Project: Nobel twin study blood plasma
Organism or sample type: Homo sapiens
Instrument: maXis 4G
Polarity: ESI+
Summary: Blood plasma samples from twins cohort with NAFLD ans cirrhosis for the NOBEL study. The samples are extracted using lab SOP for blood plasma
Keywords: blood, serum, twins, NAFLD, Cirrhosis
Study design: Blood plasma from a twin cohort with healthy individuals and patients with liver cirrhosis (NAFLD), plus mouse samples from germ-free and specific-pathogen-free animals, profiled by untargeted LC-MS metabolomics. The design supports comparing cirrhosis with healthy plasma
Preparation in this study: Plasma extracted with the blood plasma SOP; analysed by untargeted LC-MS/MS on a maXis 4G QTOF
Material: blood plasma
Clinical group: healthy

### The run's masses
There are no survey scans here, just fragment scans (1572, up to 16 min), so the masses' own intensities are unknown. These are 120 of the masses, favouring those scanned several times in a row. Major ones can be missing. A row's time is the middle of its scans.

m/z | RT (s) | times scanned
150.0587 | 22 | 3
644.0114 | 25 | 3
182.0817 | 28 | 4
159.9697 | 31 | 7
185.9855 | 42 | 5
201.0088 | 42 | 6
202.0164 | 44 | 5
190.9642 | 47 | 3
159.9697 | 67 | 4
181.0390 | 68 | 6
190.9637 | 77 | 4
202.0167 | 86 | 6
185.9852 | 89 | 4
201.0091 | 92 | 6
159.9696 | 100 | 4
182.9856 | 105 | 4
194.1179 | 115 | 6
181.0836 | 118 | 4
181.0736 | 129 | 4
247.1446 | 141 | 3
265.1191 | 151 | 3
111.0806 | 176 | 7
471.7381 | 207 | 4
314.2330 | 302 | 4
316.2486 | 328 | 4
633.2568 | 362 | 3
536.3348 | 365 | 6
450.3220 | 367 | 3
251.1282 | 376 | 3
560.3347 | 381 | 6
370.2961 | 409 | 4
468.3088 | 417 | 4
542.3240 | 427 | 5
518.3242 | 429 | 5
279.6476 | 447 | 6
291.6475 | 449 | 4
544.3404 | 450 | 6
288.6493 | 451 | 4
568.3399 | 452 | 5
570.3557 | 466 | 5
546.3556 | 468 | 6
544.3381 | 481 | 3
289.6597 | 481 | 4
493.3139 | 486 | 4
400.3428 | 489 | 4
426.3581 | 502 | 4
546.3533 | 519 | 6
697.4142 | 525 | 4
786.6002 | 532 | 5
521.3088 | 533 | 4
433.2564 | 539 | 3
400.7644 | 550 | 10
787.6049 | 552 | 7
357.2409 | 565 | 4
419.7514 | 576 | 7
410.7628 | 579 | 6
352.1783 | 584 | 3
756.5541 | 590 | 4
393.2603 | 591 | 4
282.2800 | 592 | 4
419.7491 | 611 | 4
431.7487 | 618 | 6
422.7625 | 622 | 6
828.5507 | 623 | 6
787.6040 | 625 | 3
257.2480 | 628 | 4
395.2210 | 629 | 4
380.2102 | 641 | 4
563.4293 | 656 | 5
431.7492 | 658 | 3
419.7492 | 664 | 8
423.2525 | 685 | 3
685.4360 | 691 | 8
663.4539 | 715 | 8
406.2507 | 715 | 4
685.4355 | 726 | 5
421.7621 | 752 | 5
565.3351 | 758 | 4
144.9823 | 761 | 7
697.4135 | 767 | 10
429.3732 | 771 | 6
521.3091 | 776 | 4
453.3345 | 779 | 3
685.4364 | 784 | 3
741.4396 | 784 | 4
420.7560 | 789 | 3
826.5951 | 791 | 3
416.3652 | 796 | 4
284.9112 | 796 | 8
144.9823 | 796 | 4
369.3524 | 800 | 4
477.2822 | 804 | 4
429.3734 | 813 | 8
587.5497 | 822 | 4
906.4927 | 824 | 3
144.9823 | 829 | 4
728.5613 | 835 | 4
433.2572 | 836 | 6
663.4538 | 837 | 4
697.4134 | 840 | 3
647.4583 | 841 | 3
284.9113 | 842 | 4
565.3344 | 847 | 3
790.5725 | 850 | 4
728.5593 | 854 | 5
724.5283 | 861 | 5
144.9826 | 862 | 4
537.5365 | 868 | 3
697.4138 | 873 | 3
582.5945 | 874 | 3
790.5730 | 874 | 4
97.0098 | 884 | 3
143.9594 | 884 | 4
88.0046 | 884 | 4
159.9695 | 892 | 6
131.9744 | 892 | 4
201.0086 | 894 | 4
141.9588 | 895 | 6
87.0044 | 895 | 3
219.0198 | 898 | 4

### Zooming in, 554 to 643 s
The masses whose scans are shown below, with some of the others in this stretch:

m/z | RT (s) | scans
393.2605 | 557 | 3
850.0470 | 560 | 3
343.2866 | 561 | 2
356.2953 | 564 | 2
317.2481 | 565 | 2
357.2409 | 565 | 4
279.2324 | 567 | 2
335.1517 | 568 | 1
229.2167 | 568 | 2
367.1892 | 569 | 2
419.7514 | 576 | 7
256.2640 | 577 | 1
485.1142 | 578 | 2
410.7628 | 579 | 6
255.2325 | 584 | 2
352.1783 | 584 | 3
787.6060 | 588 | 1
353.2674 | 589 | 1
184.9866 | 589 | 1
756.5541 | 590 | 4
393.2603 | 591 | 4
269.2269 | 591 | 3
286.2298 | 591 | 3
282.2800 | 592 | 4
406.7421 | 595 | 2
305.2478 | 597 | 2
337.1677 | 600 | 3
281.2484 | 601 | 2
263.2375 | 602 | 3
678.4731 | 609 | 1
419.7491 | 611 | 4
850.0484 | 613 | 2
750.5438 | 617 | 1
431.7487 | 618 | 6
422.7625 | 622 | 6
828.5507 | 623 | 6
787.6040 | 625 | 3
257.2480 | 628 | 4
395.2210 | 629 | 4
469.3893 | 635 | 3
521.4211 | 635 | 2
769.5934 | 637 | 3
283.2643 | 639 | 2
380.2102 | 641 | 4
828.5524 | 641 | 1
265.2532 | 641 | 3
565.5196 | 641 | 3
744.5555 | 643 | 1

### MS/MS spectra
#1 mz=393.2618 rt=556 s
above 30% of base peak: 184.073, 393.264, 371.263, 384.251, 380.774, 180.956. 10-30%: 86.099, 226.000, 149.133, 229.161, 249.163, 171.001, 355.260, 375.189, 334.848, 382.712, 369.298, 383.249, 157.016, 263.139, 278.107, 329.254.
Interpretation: No formula scored well. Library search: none.

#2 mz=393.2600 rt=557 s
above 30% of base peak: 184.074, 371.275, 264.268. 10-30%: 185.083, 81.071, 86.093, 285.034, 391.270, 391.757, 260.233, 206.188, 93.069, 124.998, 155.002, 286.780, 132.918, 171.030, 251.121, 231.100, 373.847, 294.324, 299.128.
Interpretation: No formula scored well. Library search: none.

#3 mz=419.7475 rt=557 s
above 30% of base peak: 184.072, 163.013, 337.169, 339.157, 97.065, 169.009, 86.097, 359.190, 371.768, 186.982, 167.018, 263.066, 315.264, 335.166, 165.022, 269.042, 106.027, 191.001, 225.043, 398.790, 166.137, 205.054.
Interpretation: No formula scored well. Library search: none.

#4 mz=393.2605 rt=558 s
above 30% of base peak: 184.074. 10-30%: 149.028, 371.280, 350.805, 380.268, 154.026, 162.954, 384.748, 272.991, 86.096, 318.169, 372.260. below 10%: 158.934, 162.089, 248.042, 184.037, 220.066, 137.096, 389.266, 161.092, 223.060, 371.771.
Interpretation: No formula scored well. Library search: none.

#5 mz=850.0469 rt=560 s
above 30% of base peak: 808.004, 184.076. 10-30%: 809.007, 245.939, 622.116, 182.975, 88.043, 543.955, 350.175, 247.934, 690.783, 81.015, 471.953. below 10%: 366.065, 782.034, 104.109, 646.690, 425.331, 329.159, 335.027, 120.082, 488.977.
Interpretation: Precursor loses C3H6 to 808.004. No formula scored well. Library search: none.

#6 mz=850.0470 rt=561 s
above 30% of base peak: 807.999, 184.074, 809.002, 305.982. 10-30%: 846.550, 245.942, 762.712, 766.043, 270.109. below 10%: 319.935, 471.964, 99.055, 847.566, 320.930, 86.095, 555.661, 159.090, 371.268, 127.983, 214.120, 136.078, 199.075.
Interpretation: Precursor loses C3H6 to 807.999. No formula scored well. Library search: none.

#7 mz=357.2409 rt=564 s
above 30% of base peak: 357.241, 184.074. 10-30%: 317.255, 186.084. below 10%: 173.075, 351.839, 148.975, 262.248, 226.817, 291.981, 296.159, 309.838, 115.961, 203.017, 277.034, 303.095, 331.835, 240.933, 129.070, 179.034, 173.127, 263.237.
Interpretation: No formula scored well. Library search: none.

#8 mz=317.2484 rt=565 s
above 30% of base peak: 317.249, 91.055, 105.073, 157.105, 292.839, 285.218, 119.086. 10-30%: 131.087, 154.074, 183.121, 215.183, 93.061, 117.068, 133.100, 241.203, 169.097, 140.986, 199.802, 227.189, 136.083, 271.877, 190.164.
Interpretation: The ion is C21H33O2+. Much of the strong signal is not assigned to this ion.

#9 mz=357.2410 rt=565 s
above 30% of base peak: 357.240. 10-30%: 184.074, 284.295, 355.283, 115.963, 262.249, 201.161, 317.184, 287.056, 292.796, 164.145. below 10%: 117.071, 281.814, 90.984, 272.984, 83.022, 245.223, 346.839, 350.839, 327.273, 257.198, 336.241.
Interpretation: No formula scored well. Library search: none.

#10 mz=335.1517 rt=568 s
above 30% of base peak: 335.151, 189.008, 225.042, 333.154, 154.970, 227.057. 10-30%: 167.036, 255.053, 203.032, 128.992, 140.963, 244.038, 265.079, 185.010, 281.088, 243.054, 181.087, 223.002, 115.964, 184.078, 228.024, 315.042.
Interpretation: Tentative composition C16H20FN4O3+.

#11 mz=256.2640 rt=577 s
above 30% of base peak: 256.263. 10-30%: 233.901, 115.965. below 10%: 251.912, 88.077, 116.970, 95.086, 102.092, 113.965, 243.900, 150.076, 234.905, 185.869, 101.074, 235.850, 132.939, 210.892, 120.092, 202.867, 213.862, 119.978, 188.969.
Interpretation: Tentative composition C16H34NO+.

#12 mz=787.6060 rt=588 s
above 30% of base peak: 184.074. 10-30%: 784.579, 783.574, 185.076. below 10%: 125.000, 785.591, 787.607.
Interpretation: The ion is C44H85NO8P+. The selected precursor is its M+1 isotope peak. Confidence 0.96.

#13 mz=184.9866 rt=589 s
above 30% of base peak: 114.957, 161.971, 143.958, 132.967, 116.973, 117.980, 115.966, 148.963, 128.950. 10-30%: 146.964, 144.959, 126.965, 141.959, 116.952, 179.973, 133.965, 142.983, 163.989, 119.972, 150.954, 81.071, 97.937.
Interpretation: Likely inorganic or metal-containing ion. This scan alone may not settle the call. Confidence 0.76.

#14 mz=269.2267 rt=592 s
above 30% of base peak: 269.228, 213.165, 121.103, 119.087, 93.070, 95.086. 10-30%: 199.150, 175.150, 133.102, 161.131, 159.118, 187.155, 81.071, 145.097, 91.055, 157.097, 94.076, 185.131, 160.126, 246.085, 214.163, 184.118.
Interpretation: Tentative composition C20H29+.

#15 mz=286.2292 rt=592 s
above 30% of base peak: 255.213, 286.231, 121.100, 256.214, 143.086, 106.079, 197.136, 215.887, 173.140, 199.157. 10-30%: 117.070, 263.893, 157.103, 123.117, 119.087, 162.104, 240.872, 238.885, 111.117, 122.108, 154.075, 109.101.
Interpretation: No formula scored well. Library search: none.

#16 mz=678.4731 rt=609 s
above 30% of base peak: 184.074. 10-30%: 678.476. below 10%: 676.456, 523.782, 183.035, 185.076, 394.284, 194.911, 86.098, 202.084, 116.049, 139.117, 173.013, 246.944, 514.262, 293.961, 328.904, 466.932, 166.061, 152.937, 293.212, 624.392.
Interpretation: Likely the lipid PC 27:1;O (C35H68NO9P, [M+H]+). Confidence 0.75.
Peaks: m/z 678.476 C35H69NO9P+ precursor; m/z 293.212 C18H29O3+; m/z 202.084 C5H17NO5P+; m/z 184.074 C5H15NO4P+; m/z 116.049 C8H6N+

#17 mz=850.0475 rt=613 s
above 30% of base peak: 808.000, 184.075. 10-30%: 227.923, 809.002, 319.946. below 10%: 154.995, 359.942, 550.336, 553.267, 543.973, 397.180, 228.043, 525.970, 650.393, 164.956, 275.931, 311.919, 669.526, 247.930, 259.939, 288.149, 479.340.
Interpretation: Precursor loses C3H6 to 808.000. No formula scored well. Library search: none.

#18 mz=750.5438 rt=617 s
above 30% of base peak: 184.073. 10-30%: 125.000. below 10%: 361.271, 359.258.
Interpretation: Tentative composition C43H77NO7P+. Confidence 0.82. Class: Glycerophospholipids.
Peaks: m/z 184.073 C5H15NO4P+; m/z 125.000 C2H6O4P+

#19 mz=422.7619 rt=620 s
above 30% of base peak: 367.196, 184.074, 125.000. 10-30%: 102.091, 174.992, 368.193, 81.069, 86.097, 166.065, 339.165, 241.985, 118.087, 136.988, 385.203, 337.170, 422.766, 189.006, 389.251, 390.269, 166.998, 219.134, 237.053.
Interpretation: No formula scored well. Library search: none.

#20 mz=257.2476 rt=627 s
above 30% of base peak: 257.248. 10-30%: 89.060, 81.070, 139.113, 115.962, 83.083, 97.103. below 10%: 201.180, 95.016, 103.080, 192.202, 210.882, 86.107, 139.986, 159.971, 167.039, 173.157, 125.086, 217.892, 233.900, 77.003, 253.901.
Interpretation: The ion is C16H33O2+.

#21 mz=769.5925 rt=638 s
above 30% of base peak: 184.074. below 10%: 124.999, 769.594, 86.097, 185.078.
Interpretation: Likely the lipid PC O-36:4 (C44H82NO7P, [M+H]+). The selected precursor is its M+1 isotope peak. Confidence 0.82.

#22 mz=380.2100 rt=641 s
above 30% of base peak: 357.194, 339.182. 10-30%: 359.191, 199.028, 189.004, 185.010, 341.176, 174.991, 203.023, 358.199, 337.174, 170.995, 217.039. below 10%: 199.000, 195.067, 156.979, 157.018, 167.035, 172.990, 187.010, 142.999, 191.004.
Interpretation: Likely metal adduct ion. Confidence 0.67.

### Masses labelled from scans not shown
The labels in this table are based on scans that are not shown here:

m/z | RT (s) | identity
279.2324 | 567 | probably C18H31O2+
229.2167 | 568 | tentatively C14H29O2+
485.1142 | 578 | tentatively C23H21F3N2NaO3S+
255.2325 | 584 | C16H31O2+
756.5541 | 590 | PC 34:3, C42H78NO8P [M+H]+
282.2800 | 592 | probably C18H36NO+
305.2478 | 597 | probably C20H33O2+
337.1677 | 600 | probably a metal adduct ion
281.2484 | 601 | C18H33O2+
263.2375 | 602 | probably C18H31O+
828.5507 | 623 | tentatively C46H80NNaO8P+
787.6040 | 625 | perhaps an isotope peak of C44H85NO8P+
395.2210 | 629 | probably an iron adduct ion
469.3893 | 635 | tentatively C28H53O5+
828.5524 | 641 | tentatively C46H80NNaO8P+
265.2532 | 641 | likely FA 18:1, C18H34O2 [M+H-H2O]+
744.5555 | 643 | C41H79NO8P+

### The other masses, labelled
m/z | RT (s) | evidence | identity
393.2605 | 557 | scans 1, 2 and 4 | unknown
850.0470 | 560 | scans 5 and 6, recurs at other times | unknown (perhaps background, or a peak's tail)
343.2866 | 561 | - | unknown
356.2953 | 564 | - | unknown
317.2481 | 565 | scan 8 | probably C21H33O2+ (the spectrum may be mixed)
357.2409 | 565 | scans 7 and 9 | unknown
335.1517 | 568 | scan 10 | tentatively C16H20FN4O3+
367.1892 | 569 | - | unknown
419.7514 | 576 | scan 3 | unknown
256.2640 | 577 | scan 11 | tentatively C16H34NO+
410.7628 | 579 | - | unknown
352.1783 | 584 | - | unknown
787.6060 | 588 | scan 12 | perhaps an isotope peak of C44H85NO8P+
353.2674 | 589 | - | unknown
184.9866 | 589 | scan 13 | probably an inorganic or metal-containing ion
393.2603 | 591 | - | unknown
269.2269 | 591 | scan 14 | tentatively C20H29+
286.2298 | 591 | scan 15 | unknown
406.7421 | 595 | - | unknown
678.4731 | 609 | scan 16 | likely PC 27:1;O, C35H68NO9P [M+H]+
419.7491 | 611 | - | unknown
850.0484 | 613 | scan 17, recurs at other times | unknown (perhaps background, or a peak's tail)
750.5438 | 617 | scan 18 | tentatively C43H77NO7P+
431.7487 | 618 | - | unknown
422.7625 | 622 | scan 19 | unknown
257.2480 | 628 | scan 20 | probably C16H33O2+
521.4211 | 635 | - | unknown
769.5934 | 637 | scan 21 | perhaps an isotope peak of C44H83NO7P+
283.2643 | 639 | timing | probably [M+H]+ of the molecule that gives 265.2532 (likely FA 18:1)
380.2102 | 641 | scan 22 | probably a metal adduct ion
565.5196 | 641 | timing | probably [2M+H]+ of the molecule that gives 265.2532 (likely FA 18:1)

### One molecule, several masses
- At 641 s, 3 masses probably come from one molecule, likely FA 18:1 (C18H34O2): 265.2532 [M+H-H2O]+, 283.2643 [M+H]+ and 565.5196 [2M+H]+.